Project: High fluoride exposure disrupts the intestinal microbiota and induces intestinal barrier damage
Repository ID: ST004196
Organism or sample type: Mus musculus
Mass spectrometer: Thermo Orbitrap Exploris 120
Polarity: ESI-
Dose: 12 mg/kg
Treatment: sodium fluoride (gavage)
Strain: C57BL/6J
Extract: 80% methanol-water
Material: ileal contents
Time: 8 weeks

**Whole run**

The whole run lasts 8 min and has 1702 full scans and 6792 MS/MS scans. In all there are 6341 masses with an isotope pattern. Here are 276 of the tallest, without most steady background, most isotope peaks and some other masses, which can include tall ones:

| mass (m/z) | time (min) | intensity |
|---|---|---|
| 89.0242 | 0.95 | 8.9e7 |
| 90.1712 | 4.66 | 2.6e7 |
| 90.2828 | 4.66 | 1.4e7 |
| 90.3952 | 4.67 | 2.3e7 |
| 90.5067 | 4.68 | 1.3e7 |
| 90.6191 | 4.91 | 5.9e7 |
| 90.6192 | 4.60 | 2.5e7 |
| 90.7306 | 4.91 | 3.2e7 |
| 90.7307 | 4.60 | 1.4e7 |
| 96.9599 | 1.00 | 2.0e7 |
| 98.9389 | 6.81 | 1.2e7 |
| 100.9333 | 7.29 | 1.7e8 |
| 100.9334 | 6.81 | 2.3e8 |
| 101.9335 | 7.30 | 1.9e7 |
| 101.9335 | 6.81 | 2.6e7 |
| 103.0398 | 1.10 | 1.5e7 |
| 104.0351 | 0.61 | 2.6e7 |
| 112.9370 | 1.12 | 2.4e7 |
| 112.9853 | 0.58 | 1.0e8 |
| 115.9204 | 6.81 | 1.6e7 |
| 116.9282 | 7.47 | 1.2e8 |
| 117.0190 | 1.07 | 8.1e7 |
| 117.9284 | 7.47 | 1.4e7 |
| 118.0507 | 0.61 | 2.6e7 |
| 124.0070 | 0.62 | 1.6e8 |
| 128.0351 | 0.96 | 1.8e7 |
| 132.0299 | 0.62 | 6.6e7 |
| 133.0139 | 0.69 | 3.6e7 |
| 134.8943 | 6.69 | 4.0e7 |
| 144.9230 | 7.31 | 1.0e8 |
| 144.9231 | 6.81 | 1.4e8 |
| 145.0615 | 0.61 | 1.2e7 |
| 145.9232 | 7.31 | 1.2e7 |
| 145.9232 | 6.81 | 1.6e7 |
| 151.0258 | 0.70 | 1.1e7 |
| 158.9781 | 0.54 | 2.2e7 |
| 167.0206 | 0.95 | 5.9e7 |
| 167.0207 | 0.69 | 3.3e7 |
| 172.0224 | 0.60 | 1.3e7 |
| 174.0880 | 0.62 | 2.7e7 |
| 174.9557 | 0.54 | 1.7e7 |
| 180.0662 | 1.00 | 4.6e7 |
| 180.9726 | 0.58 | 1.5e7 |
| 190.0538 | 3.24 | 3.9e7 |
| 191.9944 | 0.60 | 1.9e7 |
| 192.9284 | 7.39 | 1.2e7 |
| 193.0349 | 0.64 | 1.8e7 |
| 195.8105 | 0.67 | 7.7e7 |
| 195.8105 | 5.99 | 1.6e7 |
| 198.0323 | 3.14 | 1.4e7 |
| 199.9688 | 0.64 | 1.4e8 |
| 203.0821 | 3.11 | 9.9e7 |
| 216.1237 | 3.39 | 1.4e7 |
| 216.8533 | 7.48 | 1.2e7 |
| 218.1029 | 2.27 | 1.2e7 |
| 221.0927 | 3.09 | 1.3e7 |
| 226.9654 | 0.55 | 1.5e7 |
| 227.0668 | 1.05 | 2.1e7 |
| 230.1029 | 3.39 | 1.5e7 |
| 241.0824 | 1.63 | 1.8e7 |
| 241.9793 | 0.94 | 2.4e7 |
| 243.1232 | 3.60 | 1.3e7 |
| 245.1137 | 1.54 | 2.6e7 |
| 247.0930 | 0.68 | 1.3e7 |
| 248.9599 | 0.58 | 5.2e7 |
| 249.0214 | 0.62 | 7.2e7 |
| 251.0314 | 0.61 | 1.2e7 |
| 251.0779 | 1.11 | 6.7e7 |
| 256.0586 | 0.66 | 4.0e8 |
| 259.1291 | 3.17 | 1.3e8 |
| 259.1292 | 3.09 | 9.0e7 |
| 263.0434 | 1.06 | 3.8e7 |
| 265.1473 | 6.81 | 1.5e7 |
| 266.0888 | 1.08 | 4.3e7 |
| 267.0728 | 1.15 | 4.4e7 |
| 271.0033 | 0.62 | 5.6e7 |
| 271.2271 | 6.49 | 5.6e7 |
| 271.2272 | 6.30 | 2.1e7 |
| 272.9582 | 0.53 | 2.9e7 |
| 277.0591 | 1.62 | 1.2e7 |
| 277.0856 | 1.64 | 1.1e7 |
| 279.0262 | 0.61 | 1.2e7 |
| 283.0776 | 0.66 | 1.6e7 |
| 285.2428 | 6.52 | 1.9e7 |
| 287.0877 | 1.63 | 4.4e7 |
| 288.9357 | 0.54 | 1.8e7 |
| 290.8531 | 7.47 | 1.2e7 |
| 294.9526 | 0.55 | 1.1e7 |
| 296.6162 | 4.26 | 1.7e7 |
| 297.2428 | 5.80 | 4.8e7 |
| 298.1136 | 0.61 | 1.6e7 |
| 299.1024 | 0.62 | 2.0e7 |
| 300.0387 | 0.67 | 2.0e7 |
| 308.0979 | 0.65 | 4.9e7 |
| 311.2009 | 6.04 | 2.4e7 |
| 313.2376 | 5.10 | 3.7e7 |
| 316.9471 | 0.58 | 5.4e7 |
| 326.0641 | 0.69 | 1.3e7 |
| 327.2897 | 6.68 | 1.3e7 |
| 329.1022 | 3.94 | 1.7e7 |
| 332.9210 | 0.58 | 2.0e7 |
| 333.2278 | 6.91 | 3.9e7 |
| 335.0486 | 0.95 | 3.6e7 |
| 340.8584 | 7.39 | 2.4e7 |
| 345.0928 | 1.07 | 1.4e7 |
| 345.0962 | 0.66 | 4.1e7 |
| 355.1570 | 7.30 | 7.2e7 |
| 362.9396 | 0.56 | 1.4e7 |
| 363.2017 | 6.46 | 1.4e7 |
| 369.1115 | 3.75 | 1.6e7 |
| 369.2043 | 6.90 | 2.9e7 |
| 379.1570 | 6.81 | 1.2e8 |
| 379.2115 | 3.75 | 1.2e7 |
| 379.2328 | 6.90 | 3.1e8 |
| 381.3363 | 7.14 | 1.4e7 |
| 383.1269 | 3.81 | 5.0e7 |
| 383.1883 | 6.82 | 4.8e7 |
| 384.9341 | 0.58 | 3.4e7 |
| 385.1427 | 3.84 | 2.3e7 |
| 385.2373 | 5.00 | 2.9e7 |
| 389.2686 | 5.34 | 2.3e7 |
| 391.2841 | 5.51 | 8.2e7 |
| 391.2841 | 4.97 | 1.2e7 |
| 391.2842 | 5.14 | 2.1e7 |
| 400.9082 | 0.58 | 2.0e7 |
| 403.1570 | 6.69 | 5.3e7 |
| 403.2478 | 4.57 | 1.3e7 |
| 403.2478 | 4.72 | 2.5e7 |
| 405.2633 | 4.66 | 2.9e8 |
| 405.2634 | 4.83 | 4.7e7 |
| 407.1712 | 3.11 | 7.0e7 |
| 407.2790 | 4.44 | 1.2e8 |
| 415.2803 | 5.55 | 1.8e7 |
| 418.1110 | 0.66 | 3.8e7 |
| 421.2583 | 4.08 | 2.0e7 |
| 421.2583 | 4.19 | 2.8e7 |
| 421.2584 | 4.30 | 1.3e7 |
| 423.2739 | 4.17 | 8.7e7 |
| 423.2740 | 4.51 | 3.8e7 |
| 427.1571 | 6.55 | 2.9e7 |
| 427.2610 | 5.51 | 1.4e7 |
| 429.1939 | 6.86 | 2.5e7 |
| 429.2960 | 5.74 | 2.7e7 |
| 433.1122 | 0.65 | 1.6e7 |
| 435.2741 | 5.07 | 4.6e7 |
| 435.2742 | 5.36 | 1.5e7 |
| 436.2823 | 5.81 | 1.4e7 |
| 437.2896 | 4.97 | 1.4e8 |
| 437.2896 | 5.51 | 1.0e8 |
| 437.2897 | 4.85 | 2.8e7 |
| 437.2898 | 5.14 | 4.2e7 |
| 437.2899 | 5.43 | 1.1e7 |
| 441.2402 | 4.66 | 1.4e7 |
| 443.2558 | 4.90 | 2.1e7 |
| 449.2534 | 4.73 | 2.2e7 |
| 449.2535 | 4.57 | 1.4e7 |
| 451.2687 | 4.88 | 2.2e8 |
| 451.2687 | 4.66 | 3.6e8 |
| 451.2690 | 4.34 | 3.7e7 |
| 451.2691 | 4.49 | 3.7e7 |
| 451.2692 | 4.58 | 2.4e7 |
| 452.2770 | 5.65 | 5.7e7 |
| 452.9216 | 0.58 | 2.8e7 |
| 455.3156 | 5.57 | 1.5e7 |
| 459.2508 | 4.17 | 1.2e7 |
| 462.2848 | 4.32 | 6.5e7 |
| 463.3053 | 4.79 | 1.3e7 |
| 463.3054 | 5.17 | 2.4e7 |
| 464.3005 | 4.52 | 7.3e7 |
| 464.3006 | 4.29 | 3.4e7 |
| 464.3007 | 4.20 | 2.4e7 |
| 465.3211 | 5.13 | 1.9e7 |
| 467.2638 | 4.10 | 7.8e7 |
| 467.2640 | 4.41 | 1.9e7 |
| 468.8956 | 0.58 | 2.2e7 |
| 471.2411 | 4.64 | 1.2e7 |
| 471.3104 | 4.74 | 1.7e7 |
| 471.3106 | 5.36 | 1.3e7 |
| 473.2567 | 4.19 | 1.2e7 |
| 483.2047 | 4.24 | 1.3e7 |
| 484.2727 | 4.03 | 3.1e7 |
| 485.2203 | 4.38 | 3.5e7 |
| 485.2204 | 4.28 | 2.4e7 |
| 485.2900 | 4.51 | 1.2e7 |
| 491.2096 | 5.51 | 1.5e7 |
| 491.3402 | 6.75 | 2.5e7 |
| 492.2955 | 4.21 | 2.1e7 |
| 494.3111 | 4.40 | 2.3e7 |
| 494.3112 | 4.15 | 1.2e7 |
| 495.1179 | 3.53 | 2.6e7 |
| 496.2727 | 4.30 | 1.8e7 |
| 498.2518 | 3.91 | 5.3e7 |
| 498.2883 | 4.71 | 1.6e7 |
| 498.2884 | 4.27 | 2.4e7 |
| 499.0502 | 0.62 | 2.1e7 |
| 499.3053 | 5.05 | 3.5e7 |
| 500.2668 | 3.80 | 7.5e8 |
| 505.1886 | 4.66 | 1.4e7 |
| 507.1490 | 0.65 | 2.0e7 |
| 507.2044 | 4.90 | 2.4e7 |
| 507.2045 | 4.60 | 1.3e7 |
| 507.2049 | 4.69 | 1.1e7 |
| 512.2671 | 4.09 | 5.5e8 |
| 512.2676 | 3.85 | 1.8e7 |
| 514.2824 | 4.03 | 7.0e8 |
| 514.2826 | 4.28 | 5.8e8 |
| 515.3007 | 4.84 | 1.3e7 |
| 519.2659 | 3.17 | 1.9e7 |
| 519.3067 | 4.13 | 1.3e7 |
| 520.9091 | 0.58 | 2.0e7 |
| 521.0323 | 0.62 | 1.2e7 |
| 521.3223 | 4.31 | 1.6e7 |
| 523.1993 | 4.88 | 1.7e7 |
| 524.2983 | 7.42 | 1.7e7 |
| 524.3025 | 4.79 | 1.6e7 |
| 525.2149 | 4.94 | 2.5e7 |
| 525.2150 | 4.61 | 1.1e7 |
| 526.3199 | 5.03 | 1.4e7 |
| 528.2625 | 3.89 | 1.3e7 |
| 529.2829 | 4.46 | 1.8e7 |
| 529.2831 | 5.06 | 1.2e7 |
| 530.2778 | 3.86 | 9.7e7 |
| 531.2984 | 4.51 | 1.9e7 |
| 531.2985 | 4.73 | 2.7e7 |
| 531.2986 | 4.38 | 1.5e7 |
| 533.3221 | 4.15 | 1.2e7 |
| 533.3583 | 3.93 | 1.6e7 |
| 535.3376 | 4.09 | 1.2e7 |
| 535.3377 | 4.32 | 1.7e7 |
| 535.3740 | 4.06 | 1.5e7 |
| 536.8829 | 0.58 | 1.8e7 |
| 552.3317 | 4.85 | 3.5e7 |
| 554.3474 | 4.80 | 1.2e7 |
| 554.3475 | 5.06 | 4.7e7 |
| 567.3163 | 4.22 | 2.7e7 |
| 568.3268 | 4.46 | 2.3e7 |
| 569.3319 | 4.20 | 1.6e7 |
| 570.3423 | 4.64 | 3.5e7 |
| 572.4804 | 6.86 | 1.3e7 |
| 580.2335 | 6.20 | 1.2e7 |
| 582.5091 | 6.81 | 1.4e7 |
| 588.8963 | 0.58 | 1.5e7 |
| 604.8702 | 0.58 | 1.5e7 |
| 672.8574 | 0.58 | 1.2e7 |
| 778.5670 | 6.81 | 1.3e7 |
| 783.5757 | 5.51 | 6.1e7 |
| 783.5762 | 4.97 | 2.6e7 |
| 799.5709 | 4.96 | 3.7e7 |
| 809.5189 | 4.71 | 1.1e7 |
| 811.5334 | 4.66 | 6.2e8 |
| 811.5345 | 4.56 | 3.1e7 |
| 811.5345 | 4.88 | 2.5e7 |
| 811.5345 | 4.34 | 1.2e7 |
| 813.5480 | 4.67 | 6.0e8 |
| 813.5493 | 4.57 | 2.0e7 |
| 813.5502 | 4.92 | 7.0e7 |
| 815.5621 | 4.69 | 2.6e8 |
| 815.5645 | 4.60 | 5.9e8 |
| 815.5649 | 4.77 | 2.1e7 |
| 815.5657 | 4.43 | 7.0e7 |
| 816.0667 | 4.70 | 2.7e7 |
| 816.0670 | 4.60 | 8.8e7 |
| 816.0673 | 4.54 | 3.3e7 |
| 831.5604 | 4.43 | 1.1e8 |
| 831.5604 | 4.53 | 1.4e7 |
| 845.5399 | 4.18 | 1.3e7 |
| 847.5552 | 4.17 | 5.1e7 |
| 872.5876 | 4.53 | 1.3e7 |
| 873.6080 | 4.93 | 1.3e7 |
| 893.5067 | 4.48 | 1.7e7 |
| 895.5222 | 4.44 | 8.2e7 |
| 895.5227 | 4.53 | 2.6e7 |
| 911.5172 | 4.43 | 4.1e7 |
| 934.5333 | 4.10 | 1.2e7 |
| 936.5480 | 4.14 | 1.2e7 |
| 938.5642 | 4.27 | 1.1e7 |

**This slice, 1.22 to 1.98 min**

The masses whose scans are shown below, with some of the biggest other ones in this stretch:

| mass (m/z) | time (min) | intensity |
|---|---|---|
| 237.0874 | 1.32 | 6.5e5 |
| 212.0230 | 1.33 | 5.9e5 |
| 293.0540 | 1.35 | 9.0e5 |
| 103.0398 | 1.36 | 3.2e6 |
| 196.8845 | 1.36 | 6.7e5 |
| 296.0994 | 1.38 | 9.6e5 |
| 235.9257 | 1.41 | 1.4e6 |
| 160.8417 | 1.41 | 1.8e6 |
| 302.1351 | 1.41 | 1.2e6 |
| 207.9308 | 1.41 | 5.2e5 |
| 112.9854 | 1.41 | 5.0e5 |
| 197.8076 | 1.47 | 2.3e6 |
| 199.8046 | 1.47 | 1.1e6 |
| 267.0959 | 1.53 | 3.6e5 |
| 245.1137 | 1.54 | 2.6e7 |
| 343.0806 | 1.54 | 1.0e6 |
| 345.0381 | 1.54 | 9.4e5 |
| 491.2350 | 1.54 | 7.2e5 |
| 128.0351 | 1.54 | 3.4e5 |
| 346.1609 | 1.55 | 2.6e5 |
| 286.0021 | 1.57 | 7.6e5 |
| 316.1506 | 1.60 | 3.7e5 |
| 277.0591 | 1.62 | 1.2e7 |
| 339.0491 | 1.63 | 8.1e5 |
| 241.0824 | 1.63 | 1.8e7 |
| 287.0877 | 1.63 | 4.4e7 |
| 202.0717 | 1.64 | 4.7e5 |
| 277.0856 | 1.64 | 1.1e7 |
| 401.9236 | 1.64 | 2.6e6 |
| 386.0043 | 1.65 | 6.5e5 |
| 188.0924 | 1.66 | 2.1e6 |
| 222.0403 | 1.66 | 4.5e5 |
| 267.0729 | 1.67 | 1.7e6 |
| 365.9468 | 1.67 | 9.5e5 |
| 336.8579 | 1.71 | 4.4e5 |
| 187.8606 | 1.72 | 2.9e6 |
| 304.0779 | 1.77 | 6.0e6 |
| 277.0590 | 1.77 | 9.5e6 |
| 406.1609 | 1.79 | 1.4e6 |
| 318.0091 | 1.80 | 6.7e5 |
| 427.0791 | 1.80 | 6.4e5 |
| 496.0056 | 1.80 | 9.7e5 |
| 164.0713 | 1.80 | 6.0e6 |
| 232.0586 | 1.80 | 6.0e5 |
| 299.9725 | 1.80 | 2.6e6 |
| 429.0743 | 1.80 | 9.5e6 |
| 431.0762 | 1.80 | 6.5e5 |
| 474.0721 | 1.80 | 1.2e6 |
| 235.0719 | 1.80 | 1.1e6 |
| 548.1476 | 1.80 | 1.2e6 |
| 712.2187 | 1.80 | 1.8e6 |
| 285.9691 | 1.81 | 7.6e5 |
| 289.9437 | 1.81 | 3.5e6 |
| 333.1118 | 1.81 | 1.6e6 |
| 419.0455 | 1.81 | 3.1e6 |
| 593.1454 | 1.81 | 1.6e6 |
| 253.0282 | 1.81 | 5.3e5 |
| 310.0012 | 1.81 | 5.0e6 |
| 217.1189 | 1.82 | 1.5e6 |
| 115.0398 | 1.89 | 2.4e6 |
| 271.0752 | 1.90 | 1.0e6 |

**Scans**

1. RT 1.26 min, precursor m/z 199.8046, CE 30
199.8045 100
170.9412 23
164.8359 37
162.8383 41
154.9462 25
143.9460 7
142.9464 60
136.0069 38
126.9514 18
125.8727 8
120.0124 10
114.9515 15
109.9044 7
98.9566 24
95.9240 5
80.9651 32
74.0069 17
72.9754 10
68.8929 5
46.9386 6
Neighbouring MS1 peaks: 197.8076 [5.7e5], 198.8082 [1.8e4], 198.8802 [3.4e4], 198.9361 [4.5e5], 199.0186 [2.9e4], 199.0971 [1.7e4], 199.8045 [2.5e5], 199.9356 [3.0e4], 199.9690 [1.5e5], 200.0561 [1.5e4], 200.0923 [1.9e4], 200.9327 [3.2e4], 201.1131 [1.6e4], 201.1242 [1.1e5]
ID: Reads as inorganic or metal-containing ion. (p = 0.80) The spectrum may be mixed.

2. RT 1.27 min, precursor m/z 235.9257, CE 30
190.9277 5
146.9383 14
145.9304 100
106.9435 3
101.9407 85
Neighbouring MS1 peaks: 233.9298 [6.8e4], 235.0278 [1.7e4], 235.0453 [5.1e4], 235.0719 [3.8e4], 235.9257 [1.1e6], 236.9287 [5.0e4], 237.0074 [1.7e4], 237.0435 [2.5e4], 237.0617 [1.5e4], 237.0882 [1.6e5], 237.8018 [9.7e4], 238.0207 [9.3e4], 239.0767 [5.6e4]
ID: Reads as inorganic or metal-containing ion. (p = 0.80)

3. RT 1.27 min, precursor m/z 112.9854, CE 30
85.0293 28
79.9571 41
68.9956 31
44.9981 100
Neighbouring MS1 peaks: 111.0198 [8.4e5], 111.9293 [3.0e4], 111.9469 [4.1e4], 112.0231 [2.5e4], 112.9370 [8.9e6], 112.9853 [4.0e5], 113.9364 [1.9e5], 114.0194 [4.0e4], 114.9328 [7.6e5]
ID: Ion formula probably C2F3O2-. The spectrum may be mixed.

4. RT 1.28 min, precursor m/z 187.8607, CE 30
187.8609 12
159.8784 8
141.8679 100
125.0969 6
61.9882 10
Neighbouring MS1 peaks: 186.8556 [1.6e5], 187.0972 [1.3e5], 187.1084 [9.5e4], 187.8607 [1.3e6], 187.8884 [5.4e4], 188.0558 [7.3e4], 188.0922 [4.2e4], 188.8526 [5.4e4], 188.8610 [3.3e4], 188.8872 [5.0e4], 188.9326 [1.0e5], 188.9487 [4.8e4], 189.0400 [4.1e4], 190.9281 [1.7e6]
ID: Reads as inorganic or metal-containing ion. (p = 0.80)

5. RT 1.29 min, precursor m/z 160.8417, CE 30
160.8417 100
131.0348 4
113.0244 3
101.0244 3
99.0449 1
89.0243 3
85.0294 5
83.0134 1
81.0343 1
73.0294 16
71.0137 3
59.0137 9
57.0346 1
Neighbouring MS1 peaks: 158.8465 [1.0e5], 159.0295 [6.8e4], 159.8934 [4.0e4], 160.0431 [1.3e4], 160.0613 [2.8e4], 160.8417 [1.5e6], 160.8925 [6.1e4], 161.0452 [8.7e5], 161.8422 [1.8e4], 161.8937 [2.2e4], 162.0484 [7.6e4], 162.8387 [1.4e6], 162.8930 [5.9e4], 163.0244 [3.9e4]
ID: Unassigned.

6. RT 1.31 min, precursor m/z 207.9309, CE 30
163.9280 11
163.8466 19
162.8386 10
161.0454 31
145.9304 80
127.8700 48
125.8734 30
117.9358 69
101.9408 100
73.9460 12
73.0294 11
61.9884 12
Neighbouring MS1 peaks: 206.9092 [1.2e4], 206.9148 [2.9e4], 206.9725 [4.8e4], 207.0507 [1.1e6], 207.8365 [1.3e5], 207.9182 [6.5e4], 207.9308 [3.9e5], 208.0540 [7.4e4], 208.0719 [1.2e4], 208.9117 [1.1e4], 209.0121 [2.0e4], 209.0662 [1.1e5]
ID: Reads as inorganic or metal-containing ion. (p = 0.80)

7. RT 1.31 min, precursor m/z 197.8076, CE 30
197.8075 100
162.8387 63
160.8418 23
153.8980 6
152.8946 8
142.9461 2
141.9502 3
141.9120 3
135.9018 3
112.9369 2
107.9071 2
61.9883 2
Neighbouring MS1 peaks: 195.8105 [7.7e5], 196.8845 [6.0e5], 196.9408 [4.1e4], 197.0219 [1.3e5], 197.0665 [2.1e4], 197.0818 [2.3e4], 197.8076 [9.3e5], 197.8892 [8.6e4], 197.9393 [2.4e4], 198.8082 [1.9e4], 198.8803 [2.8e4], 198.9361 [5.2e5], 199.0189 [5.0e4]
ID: Reads as inorganic or metal-containing ion. (p = 0.80)

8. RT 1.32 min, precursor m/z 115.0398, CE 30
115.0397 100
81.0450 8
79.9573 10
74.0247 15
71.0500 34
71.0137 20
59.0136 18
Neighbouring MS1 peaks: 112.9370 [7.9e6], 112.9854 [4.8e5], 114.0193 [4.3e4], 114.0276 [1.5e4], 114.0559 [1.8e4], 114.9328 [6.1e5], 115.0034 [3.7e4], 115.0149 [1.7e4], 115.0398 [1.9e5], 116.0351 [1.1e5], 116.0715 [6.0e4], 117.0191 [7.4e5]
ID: Likely formula C5H8O3 ([M-H]-, ion C5H7O3-). (p = 0.96).
Ranked candidates for C5H8O3 [M-H]-:
  5-oxopentanoate, O=CCCCC(=O)O: 0.34
  not listed: 0.66
Peak formulas, by exact mass:
  115.0397 precursor
  71.0500 C4H7O- (loss of CO2)
  71.0137 C3H3O2- (loss of C2H4O)
  59.0136 C2H3O2- (loss of C3H4O)

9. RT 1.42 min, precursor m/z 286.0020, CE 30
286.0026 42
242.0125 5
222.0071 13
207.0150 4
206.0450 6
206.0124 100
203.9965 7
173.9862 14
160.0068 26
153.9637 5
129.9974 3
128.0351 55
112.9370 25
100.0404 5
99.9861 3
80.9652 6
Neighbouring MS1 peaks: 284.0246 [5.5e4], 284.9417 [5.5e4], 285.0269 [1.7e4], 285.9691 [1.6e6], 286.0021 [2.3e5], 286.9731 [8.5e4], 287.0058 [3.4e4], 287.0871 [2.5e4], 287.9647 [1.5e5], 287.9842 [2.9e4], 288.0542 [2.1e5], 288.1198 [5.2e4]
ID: Likely formula C10H9NO7S ([M-H]-, ion C10H8NO7S-). The spectrum may be mixed.

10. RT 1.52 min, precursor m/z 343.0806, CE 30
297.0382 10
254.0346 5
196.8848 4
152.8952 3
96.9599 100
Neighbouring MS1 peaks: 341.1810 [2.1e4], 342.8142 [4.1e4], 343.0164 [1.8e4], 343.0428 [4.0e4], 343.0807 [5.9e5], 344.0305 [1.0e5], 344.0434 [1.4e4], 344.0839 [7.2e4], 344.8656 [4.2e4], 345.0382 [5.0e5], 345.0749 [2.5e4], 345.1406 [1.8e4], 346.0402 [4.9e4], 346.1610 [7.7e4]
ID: Tentative formulas, best first: C10H19N2O9S- 0.09.

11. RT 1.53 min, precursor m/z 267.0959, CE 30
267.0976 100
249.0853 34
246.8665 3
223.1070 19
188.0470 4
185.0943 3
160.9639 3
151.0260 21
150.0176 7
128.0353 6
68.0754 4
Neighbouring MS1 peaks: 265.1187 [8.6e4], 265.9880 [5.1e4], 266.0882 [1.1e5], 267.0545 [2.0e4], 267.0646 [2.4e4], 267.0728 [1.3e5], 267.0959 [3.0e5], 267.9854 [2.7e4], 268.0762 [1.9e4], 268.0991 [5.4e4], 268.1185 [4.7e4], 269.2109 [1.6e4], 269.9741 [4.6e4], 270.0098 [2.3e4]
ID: Precursor loses H2O to 249.0853, CO2 to 223.1070.

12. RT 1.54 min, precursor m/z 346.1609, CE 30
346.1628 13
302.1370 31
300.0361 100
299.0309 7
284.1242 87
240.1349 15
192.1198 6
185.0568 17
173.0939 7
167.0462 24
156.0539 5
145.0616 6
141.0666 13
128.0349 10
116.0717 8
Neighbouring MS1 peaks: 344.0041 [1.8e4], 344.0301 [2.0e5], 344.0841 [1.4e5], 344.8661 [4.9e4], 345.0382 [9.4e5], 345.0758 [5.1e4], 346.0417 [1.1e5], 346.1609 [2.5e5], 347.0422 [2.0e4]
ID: Composition C14H24N3O7-; not identified further. (p = 0.99). Likely class: Polypeptides.
Peak formulas, by exact mass:
  346.1628 precursor
  284.1242 C12H18N3O5- (loss of C2H6O2)
  240.1349 C11H18N3O3-
  185.0568 C7H9N2O4-
  167.0462 C7H7N2O3-
  145.0616 C5H9N2O3-
  141.0666 C6H9N2O2-
  128.0349 C5H6NO3-
  116.0717 C5H10NO2-

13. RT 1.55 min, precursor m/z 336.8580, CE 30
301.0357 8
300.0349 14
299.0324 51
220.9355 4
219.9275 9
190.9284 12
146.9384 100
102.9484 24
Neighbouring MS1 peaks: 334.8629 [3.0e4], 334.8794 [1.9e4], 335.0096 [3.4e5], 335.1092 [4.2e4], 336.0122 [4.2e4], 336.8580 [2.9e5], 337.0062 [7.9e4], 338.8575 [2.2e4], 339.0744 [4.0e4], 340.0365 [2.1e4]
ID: Reads as inorganic or metal-containing ion. (p = 0.80)

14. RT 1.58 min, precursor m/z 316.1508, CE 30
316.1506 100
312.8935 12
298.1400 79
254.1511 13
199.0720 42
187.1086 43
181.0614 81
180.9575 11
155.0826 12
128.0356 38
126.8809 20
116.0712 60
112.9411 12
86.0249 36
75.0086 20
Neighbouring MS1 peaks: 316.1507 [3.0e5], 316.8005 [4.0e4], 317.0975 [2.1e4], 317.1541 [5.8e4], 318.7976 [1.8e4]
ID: Likely formula C13H23N3O6 ([M-H]-, ion C13H22N3O6-). (p = 0.99). Likely class: Carboxylic acids and derivatives.
Peak formulas, by exact mass:
  316.1506 precursor
  298.1400 C13H20N3O5- (loss of H2O)
  254.1511 C12H20N3O3- (loss of CH2O3)
  199.0720 C8H11N2O4-
  187.1086 C8H15N2O3-
  181.0614 C8H9N2O3-
  155.0826 C7H11N2O2-
  128.0356 C5H6NO3-
  116.0712 C5H10NO2-
  86.0249 C3H4NO2-
  75.0086 C2H3O3-

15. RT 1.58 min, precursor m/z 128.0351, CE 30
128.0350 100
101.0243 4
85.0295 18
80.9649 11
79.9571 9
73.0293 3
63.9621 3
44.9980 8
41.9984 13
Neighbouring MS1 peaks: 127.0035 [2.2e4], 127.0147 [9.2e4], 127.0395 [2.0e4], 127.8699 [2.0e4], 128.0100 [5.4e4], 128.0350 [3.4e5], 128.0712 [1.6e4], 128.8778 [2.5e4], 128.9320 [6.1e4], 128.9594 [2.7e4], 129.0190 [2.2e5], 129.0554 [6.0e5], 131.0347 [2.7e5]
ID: [M-H]- of C5H7NO3; a weak lead is dimethadione, CC1(C)OC(=O)N=C1O or something close to it. (p = 0.50).
Ranked candidates for C5H7NO3 [M-H]-:
  dimethadione, CC1(C)OC(=O)N=C1O: 0.35
  not listed: 0.65
Peak formulas, by exact mass:
  128.0350 precursor
  101.0243 C4H5O3- (loss of HCN)
  85.0295 C4H5O2- (loss of HNCO)
  73.0293 C3H5O2- (loss of C2HNO)
  44.9980 CHO2- (loss of C4H5NO)
  41.9984 CNO- (loss of C4H6O2)

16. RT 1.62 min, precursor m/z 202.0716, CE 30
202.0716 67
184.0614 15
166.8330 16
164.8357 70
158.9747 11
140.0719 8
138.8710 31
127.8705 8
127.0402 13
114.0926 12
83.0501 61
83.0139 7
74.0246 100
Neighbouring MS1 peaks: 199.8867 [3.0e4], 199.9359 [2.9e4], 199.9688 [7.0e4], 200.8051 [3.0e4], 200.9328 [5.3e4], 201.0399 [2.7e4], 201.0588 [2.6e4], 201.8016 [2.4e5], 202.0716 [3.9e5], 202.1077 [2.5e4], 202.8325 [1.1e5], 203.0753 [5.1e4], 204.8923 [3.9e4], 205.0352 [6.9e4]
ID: Likely Adipoylglycine, O=C(O)CCCCC(=O)NCC(=O)O (C8H13NO5, [M-H]-). (p = 0.76). Likely class: Carboxylic acids and derivatives.
Ranked candidates for C8H13NO5 [M-H]-:
  Adipoylglycine, O=C(O)CCCCC(=O)NCC(=O)O: 0.76
  not listed: 0.24
Peak formulas, by exact mass:
  202.0716 precursor
  184.0614 C8H10NO4- (loss of H2O)
  140.0719 C7H10NO2- (loss of CH2O3)
  127.0402 C6H7O3- from *C(=O)CCCCC(=O)O
  114.0926 C6H12NO- (loss of C2O4)
  83.0501 C5H7O-
  83.0139 C4H3O2-
  74.0246 C2H4NO2- glycinate

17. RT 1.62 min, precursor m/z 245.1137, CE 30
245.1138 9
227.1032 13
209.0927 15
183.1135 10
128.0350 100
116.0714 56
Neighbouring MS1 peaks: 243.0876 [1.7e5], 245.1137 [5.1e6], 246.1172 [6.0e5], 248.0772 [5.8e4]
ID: Composition C10H17N2O5-; not identified further. (p = 1.00). Likely class: Carboxylic acids and derivatives.
Peak formulas, by exact mass:
  245.1138 precursor
  227.1032 C10H15N2O4- (loss of H2O)
  209.0927 C10H13N2O3- (loss of 2 H2O)
  183.1135 C9H15N2O2- (loss of CH2O3)
  128.0350 C5H6NO3-
  116.0714 C5H10NO2-

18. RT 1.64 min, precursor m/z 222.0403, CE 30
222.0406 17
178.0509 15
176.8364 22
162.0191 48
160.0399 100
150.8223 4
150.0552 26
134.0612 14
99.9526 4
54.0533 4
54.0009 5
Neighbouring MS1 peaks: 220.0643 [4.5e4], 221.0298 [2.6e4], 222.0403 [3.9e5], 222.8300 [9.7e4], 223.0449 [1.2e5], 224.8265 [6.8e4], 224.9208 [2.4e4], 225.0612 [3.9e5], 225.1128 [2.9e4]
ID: Precursor loses CO2 to 178.0509, C2H4O2 to 162.0191.

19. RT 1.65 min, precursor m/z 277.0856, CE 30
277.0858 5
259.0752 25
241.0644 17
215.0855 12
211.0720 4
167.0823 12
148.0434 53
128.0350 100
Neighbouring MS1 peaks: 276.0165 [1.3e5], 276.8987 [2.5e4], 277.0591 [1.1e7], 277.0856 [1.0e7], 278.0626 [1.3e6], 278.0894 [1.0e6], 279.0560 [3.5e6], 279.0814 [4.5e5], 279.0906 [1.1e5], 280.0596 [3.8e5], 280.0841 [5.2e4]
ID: [M-H]-, C10H18N2O5S, CSCCC(NC(=O)CCC(N)C(=O)O)C(=O)O, gamma-Glutamylmethionine [level 2]. (Organic acids and derivatives / Carboxylic acids and derivatives).
Peak formulas, by exact mass:
  277.0858 precursor
  259.0752 C10H15N2O4S- (loss of H2O)
  241.0644 C10H13N2O3S- (loss of 2 H2O)
  215.0855 C9H15N2O2S- (loss of CH2O3)
  211.0720 C9H11N2O4-
  167.0823 C8H11N2O2-
  148.0434 C5H10NO2S- from *NC(CCSC)C(=O)O
  128.0350 C5H6NO3- from *C(=O)CCC(N)C(=O)O

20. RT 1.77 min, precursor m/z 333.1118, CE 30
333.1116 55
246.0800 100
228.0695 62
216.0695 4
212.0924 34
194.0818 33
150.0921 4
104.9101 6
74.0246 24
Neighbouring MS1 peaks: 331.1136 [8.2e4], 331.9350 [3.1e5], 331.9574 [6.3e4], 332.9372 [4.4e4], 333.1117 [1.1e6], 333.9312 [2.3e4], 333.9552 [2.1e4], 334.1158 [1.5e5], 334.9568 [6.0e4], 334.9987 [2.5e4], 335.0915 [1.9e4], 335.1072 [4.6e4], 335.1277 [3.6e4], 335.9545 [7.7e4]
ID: Likely formula C13H22N2O6S ([M-H]-, ion C13H21N2O6S-). (p = 0.95). Likely class: Carboxylic acids and derivatives.
Peak formulas, by exact mass:
  333.1116 precursor
  246.0800 C10H16NO4S- (loss of C3H5NO2)
  228.0695 C10H14NO3S-
  212.0924 C10H14NO4-
  194.0818 C10H12NO3-
  150.0921 C9H12NO-
  74.0246 C2H4NO2-

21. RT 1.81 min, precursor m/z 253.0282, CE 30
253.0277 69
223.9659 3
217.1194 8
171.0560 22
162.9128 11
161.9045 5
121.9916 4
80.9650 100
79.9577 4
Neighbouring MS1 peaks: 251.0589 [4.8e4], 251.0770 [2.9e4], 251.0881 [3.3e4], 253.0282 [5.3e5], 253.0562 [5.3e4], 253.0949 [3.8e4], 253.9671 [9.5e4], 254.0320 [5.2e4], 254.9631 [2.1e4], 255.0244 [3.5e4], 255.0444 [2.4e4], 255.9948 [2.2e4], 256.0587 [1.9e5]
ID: Composition C10H9N2O4S-; not identified further. (p = 0.99).
Peak formulas, by exact mass:
  253.0277 precursor
  171.0560 C10H7N2O- (loss of H2O3S)
  80.9650 HO3S-

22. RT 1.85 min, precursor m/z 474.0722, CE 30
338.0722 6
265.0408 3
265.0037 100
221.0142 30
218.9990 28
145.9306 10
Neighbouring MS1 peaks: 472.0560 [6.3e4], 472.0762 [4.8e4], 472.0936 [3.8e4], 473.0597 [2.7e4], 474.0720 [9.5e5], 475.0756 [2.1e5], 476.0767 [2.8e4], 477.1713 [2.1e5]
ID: Tentative formulas, best first: C14H20NO17- 0.88.

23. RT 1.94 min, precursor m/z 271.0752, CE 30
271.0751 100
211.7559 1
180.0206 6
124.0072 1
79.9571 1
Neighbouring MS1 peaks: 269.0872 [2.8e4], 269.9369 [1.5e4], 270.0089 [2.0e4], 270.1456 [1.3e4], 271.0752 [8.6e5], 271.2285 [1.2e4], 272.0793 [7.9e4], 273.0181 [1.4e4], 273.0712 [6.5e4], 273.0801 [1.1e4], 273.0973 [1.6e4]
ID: Likely formula C11H16N2O4S ([M-H]-, ion C11H15N2O4S-). (p = 1.00). Likely class: Carboxylic acids and derivatives.
Ranked candidates for C11H16N2O4S [M-H]-:
  NC(Cc1ccccc1)C(=O)NCCS(=O)(=O)O (in silico): 0.23
  not listed: 0.77
Peak formulas, by exact mass:
  271.0751 precursor
  124.0072 C2H6NO3S-

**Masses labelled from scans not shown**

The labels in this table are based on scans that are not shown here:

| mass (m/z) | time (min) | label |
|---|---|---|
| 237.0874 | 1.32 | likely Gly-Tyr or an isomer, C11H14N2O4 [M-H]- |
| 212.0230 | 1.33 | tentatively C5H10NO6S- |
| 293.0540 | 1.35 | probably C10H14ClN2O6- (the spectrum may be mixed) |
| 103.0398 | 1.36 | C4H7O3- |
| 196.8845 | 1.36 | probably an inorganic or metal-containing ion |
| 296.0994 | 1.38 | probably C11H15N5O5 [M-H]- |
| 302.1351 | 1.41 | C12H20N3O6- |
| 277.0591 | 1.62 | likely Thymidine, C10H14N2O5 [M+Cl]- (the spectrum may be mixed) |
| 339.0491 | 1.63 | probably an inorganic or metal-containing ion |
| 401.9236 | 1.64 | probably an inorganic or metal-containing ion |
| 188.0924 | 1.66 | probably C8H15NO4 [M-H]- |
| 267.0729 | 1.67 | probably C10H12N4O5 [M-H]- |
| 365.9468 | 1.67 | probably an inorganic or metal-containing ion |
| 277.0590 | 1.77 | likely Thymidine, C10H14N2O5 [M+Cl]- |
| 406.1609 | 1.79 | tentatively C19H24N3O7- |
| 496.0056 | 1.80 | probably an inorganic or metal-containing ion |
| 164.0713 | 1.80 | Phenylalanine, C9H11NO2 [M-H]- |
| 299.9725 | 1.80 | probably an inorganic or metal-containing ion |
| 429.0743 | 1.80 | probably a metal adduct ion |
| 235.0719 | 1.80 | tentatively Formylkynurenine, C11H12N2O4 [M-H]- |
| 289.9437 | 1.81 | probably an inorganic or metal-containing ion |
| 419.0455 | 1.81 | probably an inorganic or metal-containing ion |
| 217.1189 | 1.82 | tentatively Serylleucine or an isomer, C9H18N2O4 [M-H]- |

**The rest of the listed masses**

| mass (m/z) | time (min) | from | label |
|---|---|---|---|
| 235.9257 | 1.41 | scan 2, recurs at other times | probably an inorganic or metal-containing ion (perhaps background, or a peak's tail) |
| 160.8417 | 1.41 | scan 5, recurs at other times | no label (perhaps background, or a peak's tail) |
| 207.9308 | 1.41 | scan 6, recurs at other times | probably an inorganic or metal-containing ion (perhaps background, or a peak's tail) |
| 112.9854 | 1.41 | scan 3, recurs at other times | tentatively C2F3O2- (the spectrum may be mixed) (perhaps background, or a peak's tail) |
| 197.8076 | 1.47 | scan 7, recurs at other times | probably an inorganic or metal-containing ion (perhaps background, or a peak's tail) |
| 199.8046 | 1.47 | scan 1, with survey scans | probably an isotope peak of 197.8076 |
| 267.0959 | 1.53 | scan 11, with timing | probably [M+Na-2H]- of the molecule that gives 245.1137 (C10H18N2O5) |
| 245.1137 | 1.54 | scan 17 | C10H17N2O5-, which with 267.0959 and 491.2350 fits [M-H]- of C10H18N2O5 |
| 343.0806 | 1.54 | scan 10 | no label |
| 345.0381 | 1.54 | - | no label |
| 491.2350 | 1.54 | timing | probably [2M-H]- of the molecule that gives 245.1137 (C10H18N2O5) |
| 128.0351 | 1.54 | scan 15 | tentatively dimethadione or an isomer, C5H7NO3 [M-H]- |
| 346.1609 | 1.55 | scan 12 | C14H24N3O7- |
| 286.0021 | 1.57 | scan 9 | probably C10H9NO7S [M-H]- (the spectrum may be mixed) |
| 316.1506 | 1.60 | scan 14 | probably C13H23N3O6 [M-H]- |
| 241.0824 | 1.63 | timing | probably [M-H]- of the molecule that gives 277.0591 (likely Thymidine) |
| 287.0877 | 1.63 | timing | probably [M+HCOO]- of the molecule that gives 277.0591 (likely Thymidine) |
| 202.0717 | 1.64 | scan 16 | likely Adipoylglycine, C8H13NO5 [M-H]- |
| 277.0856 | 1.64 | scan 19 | putatively gamma-Glutamylmethionine, C10H18N2O5S [M-H]- |
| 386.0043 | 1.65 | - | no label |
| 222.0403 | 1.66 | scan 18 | no label |
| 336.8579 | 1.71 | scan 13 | probably an inorganic or metal-containing ion |
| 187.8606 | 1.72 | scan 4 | probably an inorganic or metal-containing ion |
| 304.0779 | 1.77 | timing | probably [M+NO3]- of the molecule that gives 277.0590 (likely Thymidine) |
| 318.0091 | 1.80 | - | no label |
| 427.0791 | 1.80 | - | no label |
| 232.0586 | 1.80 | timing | probably [M-H+HCOONa]- of the molecule that gives 164.0713 (Phenylalanine) |
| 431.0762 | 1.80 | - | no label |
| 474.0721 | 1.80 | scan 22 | no label |
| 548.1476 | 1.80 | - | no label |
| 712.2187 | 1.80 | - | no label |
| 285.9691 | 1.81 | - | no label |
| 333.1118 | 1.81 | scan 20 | probably C13H22N2O6S [M-H]- |
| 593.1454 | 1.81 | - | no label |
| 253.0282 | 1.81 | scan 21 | C10H9N2O4S- |
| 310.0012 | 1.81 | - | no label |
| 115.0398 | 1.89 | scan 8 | probably C5H8O3 [M-H]- |
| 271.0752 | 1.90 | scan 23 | probably C11H16N2O4S [M-H]- |

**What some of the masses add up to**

- At 1.54 min, 3 masses probably come from one molecule, C10H18N2O5: 245.1137 [M-H]-, 267.0959 [M+Na-2H]- and 491.2350 [2M-H]-.
- At 1.62 min, 3 masses probably come from one molecule, likely Thymidine (C10H14N2O5): 277.0591 [M+Cl]-, 241.0824 [M-H]- and 287.0877 [M+HCOO]-.
- At 1.77 min, 2 masses probably come from one molecule, likely Thymidine (C10H14N2O5): 277.0590 [M+Cl]- and 304.0779 [M+NO3]-.
- At 1.80 min, 2 masses probably come from one molecule, Phenylalanine (C9H11NO2): 164.0713 [M-H]- and 232.0586 [M-H+HCOONa]-.